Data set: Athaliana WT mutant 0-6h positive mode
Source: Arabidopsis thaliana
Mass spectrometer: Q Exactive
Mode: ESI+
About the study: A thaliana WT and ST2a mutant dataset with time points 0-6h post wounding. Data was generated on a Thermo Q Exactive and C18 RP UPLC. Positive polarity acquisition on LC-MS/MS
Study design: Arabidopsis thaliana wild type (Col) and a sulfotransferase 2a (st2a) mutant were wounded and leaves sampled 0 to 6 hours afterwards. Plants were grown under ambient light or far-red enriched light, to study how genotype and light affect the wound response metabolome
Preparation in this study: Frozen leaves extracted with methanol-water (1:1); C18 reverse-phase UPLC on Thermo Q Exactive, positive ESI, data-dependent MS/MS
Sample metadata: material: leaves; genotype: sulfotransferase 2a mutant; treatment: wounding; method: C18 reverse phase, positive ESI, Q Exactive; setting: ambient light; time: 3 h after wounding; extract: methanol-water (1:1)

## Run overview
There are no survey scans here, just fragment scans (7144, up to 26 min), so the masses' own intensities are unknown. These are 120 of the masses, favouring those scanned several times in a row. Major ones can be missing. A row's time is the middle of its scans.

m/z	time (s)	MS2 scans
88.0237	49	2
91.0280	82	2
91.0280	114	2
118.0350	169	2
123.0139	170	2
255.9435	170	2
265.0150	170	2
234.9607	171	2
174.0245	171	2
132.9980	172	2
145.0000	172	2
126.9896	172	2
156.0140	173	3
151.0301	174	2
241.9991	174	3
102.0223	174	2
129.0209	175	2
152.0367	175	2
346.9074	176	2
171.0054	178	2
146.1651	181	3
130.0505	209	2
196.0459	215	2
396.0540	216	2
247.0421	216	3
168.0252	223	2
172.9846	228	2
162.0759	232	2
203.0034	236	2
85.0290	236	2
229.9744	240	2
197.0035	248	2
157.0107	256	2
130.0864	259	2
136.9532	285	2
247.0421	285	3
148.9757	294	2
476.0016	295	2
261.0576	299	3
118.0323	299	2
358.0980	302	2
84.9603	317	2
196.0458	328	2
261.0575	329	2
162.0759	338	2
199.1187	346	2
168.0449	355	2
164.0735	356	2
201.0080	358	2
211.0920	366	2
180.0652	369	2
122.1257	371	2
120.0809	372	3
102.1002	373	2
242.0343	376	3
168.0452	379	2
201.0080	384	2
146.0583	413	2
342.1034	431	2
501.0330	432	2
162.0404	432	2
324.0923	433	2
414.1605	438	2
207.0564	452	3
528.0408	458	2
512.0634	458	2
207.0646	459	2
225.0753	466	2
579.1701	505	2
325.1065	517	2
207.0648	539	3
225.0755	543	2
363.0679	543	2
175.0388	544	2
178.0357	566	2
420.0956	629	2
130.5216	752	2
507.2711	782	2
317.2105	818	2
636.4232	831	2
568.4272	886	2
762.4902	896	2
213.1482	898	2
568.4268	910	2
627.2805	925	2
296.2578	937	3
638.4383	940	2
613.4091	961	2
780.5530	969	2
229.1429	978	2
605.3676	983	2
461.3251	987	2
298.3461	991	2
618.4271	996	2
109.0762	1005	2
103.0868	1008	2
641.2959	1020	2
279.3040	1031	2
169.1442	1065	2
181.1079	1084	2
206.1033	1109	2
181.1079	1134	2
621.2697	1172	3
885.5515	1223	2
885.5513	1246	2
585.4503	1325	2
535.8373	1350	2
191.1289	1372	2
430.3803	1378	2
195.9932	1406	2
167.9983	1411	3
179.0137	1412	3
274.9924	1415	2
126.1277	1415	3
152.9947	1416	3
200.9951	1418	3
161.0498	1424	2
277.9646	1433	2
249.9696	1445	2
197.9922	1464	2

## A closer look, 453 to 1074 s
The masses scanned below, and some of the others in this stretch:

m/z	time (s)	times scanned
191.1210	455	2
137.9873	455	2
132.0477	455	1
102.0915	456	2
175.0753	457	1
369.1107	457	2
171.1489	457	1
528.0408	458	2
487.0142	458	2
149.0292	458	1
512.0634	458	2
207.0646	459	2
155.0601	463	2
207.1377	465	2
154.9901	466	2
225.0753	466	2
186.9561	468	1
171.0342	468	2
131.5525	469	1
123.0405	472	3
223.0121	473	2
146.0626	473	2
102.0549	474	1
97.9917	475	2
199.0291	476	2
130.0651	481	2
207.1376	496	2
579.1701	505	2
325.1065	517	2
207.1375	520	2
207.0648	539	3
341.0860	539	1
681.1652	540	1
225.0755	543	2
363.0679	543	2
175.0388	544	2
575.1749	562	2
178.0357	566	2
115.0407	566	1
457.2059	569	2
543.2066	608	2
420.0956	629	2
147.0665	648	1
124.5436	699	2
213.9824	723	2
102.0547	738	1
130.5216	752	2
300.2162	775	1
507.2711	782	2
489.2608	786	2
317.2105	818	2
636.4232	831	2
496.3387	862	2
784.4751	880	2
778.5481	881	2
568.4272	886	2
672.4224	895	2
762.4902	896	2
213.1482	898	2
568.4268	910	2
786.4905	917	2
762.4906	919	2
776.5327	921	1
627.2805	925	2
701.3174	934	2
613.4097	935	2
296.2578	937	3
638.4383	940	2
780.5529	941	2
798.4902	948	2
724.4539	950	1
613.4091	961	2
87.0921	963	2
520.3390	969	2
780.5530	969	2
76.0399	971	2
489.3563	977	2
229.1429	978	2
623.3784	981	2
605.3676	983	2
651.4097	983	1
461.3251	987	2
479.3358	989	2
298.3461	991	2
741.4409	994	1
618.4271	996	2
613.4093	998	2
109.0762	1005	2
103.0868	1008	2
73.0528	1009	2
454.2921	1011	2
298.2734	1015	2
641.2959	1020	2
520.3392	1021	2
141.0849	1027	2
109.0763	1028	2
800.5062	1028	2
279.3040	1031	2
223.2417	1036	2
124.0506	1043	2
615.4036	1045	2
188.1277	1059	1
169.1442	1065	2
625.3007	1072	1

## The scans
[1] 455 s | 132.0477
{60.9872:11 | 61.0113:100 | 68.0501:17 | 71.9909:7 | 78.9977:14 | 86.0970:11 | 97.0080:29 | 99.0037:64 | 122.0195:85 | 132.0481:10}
Tentative composition C5H10NOS+.

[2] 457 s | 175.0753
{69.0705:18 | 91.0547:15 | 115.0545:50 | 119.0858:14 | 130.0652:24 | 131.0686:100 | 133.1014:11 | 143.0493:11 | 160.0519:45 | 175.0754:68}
Ion formula C11H11O2+; adduct and structure open. This scan alone may not settle the call.

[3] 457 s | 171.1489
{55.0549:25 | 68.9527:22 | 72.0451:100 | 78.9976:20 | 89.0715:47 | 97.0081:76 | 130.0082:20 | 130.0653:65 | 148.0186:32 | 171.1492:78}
Likely formula C9H18N2O ([M+H]+, ion C9H19N2O+).

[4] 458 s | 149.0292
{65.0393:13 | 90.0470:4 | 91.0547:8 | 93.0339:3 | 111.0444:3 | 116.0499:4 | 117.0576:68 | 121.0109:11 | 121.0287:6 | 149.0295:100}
By mass alone: 116.0499 C8H6N+.

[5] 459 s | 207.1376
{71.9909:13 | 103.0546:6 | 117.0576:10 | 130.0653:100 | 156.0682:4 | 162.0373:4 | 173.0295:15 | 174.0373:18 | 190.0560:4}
Ion formula C13H19O2+; adduct and structure open. This scan alone may not settle the call. Much of the strong signal is not assigned to this ion.

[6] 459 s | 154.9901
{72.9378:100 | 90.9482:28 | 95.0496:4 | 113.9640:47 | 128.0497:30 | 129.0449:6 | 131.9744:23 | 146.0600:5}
Reads as inorganic or metal-containing ion.

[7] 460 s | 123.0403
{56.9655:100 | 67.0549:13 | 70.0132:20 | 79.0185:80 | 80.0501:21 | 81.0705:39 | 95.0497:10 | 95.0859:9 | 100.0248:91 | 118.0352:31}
By mass alone: 67.0549 C5H7+.

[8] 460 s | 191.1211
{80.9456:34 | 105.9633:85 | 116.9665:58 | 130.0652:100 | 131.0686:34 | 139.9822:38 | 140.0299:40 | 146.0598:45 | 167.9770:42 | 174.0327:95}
Unassigned.

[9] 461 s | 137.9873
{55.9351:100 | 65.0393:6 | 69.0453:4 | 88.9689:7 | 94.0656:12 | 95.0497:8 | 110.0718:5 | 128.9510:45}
Reads as iron adduct ion (FeC4H6N2+).

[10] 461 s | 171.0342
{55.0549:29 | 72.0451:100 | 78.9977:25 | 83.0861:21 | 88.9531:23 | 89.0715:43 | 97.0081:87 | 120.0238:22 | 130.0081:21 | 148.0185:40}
By mass alone: 55.0549 C4H7+.

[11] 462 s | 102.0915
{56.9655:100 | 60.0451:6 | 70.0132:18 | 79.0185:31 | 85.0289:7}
Tentative composition C5H12NO+. This spectrum alone may not be enough to confirm it. Much of the strong signal is not assigned to this ion.

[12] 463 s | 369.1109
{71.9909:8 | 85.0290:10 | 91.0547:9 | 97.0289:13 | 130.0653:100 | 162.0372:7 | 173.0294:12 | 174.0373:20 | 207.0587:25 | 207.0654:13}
[M+H]+ of C16H20N2O6S, probably 3-Indolylmethyldesulfoglucosinolate, OCC1OC(SC(Cc2c[nH]c3ccccc23)=NO)C(O)C(O)C1O.
Ranked candidates for C16H20N2O6S [M+H]+:
- 3-Indolylmethyldesulfoglucosinolate, OCC1OC(SC(Cc2c[nH]c3ccccc23)=NO)C(O)C(O)C1O (0.73)
- none of these (0.27)
Peak formulas, by exact mass:
- m/z 207.0654 C11H11O4+ (C5H10N2O2S lost)
- m/z 207.0587 C10H11N2OS+ (C6H10O5 lost)
- m/z 174.0373 C10H8NS+ (C6H13NO6 lost)
- m/z 173.0294 C10H7NS+•
- m/z 162.0372 C9H8NS+
- m/z 130.0653 C9H8N+ indolylmethyl (quinolinium)
- m/z 97.0289 C5H5O2+
- m/z 91.0547 C7H7+
- m/z 85.0290 C4H5O2+
- m/z 71.9909 C2H2NS+

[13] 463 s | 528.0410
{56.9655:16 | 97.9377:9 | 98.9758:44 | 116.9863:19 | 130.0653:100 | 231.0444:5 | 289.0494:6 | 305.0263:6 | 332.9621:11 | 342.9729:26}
By mass alone: 130.0653 C9H8N+. Possible markers: 130.0653 (indole methylene). Candidate ion formulas, none certain: C18H19NNaO14S+, score 0.09.

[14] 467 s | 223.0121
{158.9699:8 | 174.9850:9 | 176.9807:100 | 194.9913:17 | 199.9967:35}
Reads as metal adduct ion.

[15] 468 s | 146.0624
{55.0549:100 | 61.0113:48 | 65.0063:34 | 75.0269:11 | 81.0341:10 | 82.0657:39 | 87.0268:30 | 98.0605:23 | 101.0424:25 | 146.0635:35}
Likely formula C6H11NOS ([M+H]+, ion C6H12NOS+).
Peak formulas, by exact mass:
- m/z 146.0635 C6H12NOS+ precursor
- m/z 101.0424 C5H9S+ (CH3NO lost)
- m/z 98.0605 C5H8NO+ (CH4S lost)
- m/z 87.0268 C4H7S+ (C2H5NO lost)
- m/z 82.0657 C5H8N+ (CH4OS lost)
- m/z 81.0341 C5H5O+
- m/z 75.0269 C3H7S+ (C3H5NO lost)
- m/z 65.0063 CH5OS+ (C5H7N lost)
- m/z 61.0113 C2H5S+ (C4H7NO lost)
- m/z 55.0549 C4H7+ (C2H5NOS lost)

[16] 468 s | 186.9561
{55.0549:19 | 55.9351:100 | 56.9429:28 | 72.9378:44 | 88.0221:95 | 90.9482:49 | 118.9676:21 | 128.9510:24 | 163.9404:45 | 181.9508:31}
Reads as inorganic or metal-containing ion.

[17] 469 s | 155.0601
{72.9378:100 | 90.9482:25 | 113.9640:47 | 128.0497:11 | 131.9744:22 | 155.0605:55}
Tentative composition C10H7N2+. This spectrum alone may not be enough to confirm it. Much of the strong signal is not assigned to this ion.

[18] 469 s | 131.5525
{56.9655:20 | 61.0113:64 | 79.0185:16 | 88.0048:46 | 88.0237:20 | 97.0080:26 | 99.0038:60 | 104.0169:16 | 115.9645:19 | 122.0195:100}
No annotation.

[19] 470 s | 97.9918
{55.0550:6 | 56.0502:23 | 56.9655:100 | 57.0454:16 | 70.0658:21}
No annotation.

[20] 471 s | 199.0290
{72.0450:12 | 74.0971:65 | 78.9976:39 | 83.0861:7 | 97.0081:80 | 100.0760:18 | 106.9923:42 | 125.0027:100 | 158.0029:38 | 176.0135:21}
By mass alone: 72.0450 C3H6NO+.

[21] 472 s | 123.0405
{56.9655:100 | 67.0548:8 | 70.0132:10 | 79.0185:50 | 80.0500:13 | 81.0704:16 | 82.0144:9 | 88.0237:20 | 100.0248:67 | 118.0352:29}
By mass alone: 67.0548 C5H7+.

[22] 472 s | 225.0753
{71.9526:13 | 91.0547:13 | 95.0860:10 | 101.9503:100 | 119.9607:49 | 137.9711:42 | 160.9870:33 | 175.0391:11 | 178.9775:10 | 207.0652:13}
Ion formula C11H13O5+; adduct and structure open. Much of the strong signal is not assigned to this ion.

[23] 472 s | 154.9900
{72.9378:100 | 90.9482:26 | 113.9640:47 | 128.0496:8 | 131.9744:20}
Reads as inorganic or metal-containing ion.

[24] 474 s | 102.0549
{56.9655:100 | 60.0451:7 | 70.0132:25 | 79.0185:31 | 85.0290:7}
Tentative composition C4H8NO2+. Much of the strong signal is not assigned to this ion.

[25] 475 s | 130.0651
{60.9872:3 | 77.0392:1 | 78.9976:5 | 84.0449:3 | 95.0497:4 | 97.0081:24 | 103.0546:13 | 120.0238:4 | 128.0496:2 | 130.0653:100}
Ion formula C9H8N+; adduct and structure open.

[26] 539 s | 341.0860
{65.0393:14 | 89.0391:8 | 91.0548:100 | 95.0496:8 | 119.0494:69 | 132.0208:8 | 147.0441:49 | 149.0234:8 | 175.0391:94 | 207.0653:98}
Level 2: Sinapoyl malate | C15H16O9 | [M+H]+ | COc1cc(C=CC(=O)OC(CC(=O)O)C(=O)O)cc(OC)c1O. Belongs to Phenylpropanoids and polyketides / Cinnamic acids and derivatives.
Peak formulas, by exact mass:
- m/z 207.0653 C11H11O4+ (C4H6O5 lost)
- m/z 175.0391 C10H7O3+ (C5H10O6 lost)
- m/z 149.0234 C8H5O3+ (C7H12O6 lost)
- m/z 147.0441 C9H7O2+ coumaroyl acylium
- m/z 119.0494 C8H7O+
- m/z 91.0548 C7H7+ benzyl/tropylium
- m/z 89.0391 C7H5+
- m/z 65.0393 C5H5+

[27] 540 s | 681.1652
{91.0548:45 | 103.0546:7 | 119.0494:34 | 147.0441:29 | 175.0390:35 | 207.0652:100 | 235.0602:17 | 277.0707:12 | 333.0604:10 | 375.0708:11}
Comes out with scan 26, and together they fit one molecule, C15H16O9, as [M+H]+ there and [2M+H]+ here. That would make the ion C30H33O18+.
Peak formulas, by exact mass:
- m/z 277.0707 C14H13O6+
- m/z 235.0602 C12H11O5+
- m/z 207.0652 C11H11O4+
- m/z 175.0390 C10H7O3+
- m/z 147.0441 C9H7O2+
- m/z 119.0494 C8H7O+
- m/z 103.0546 C8H7+
- m/z 91.0548 C7H7+

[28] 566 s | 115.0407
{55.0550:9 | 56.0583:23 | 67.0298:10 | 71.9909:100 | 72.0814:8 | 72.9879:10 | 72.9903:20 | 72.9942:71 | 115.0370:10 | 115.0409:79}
Ion formula C5H8NS+; adduct and structure open. The selected precursor is its M+1 isotope peak.

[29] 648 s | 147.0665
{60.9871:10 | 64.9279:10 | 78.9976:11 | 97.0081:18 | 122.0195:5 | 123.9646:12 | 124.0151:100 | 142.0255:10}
Tentative composition C6H12NOS+. The selected precursor is its M+1 isotope peak.

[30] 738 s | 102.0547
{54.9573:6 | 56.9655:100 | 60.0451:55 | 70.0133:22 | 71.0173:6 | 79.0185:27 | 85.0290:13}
Tentative composition C4H8NO2+. Much of the strong signal is not assigned to this ion.

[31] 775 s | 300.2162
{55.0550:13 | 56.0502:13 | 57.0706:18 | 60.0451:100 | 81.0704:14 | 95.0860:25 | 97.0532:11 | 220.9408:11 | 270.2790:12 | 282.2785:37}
Likely formula C16H29NO4 ([M+H]+, ion C16H30NO4+).
Peak formulas, by exact mass:
- m/z 95.0860 C7H11+
- m/z 81.0704 C6H9+
- m/z 60.0451 C2H6NO+
- m/z 57.0706 C4H9+
- m/z 56.0502 C3H6N+
- m/z 55.0550 C4H7+

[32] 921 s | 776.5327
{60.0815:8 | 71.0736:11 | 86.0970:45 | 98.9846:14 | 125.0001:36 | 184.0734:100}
By mass alone: 86.0970 C5H12N+, 60.0815 C3H10N+.

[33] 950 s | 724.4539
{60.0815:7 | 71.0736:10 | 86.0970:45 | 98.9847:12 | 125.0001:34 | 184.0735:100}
Candidate ion formulas, none certain: C39H67NO9P+, score 0.56. The first would be C39H66NO9P as [M+H]+. Assuming C39H67NO9P+: fragments: 184.0735 C5H15NO4P+, 125.0001 C2H6O4P+, 98.9847 H4O4P+, 86.0970 C5H12N+, 60.0815 C3H10N+.

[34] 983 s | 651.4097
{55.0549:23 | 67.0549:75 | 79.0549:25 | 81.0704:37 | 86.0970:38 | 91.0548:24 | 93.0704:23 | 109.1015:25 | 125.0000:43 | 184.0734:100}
By mass alone: 109.1015 C8H13+, 93.0704 C7H9+, 91.0548 C7H7+, 86.0970 C5H12N+, 81.0704 C6H9+, 79.0549 C6H7+, 67.0549 C5H7+, 55.0549 C4H7+. Possible markers: 91.0548 (benzyl or tropylium).

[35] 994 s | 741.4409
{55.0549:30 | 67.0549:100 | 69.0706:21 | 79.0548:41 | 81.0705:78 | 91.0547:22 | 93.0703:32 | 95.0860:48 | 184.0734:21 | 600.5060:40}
Candidate ion formulas, none certain: C39H65O13+, score 0.59. The first would be C39H64O13 as [M+H]+. Assuming C39H65O13+: assigned ions: 95.0860 C7H11+, 93.0703 C7H9+, 91.0547 C7H7+, 81.0705 C6H9+, 79.0548 C6H7+, 69.0706 C5H9+, 67.0549 C5H7+, 55.0549 C4H7+.

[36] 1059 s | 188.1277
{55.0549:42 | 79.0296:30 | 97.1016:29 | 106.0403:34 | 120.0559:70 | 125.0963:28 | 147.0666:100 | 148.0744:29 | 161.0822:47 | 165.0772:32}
Tentative composition C9H18NO3+. This spectrum alone may not be enough to confirm it.

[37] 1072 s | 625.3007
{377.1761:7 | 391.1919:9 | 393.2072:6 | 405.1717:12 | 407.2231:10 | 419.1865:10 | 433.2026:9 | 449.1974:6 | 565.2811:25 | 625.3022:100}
Losses from the precursor: C2H4O2 to 565.2811. Candidate ion formulas, none certain: C35H45O10+, score 0.80. The first would be C35H44O10 as [M+H]+. Assuming C35H45O10+: peaks explained: 565.2811 C33H41O8+, 449.1974 C27H29O6+, 433.2026 C27H29O5+, 419.1865 C26H27O5+, 407.2231 C26H31O4+, 405.1717 C25H25O5+, 393.2072 C25H29O4+, 391.1919 C25H27O4+, 377.1761 C24H25O4+.

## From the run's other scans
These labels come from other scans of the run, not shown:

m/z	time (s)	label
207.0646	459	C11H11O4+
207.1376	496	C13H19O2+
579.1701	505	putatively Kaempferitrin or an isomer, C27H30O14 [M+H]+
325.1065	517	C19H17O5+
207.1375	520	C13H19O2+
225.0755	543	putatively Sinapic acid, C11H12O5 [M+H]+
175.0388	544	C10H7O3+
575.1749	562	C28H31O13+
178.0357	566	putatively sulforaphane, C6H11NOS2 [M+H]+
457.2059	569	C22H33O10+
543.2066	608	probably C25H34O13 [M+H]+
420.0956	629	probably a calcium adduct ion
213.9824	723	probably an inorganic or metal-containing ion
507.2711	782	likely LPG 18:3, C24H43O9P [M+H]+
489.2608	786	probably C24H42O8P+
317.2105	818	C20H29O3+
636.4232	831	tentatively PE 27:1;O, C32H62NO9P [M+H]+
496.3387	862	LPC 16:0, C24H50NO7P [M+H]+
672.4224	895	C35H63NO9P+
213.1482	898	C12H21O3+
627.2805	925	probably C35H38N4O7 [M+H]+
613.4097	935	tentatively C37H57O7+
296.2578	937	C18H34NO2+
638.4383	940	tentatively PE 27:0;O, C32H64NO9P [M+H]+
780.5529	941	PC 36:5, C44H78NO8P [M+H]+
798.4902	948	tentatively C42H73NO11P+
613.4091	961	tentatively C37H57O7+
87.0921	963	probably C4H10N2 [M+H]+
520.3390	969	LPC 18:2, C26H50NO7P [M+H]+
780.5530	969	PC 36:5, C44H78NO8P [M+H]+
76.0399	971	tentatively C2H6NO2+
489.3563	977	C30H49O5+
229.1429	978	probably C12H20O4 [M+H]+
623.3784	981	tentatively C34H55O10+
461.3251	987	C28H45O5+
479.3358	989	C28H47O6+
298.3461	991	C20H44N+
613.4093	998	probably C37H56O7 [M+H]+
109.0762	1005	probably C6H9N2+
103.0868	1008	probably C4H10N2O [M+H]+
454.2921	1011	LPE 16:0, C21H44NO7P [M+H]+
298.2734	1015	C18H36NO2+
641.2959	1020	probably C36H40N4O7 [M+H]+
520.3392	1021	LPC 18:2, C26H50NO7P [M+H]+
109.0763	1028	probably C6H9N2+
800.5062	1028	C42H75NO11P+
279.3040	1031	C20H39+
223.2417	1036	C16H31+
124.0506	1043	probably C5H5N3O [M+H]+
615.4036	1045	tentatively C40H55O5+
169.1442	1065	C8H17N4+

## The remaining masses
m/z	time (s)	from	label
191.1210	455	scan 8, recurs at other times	no label (perhaps background, or a peak's tail)
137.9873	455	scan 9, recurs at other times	probably an iron adduct ion (perhaps background, or a peak's tail)
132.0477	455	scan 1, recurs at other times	tentatively C5H10NOS+ (perhaps background, or a peak's tail)
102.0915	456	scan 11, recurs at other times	tentatively C5H12NO+ (the spectrum may be mixed) (perhaps background, or a peak's tail)
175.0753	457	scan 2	probably C11H11O2+
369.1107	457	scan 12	likely 3-Indolylmethyldesulfoglucosinolate, C16H20N2O6S [M+H]+
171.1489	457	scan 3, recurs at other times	probably C9H18N2O [M+H]+ (perhaps background, or a peak's tail)
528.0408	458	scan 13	no label
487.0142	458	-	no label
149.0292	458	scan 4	no label
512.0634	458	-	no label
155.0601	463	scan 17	tentatively C10H7N2+ (the spectrum may be mixed)
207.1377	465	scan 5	probably C13H19O2+ (the spectrum may be mixed)
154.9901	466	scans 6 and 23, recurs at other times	probably an inorganic or metal-containing ion (perhaps background, or a peak's tail)
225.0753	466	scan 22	probably C11H13O5+ (the spectrum may be mixed)
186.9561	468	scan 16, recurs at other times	probably an inorganic or metal-containing ion (perhaps background, or a peak's tail)
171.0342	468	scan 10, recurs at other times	no label (perhaps background, or a peak's tail)
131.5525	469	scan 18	no label
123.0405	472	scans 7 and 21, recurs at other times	no label (perhaps background, or a peak's tail)
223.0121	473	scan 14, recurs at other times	probably a metal adduct ion (perhaps background, or a peak's tail)
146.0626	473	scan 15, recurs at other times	probably C6H11NOS [M+H]+ (perhaps background, or a peak's tail)
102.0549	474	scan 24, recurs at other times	tentatively C4H8NO2+ (the spectrum may be mixed) (perhaps background, or a peak's tail)
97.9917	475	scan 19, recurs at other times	no label (perhaps background, or a peak's tail)
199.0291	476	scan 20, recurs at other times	no label (perhaps background, or a peak's tail)
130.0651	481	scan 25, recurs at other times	probably C9H8N+ (perhaps background, or a peak's tail)
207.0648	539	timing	probably [M+H-H2O]+ of the molecule that gives 225.0755 (putatively Sinapic acid)
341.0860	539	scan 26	putatively Sinapoyl malate, C15H16O9 [M+H]+
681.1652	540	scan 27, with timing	probably [2M+H]+ of the molecule that gives 341.0860 (putatively Sinapoyl malate)
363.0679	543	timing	probably [M+Na]+ of the molecule that gives 341.0860 (putatively Sinapoyl malate)
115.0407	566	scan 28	perhaps an isotope peak of C5H8NS+
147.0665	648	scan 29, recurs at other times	perhaps an isotope peak of C6H12NOS+ (perhaps background, or a peak's tail)
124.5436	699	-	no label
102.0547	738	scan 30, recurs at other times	tentatively C4H8NO2+ (the spectrum may be mixed) (perhaps background, or a peak's tail)
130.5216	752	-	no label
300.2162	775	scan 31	probably C16H29NO4 [M+H]+
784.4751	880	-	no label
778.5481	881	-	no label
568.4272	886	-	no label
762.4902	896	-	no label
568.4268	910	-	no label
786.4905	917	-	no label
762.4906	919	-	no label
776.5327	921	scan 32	no label
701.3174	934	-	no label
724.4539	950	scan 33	no label
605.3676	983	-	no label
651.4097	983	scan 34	no label
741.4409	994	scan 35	no label
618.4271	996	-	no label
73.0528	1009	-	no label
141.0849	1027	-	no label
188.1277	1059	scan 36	tentatively C9H18NO3+
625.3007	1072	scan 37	no label

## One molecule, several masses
- At 539 s, 3 masses probably come from one molecule, putatively Sinapoyl malate (C15H16O9): 341.0860 [M+H]+, 363.0679 [M+Na]+ and 681.1652 [2M+H]+.
- At 543 s, 2 masses probably come from one molecule, putatively Sinapic acid (C11H12O5): 225.0755 [M+H]+ and 207.0648 [M+H-H2O]+.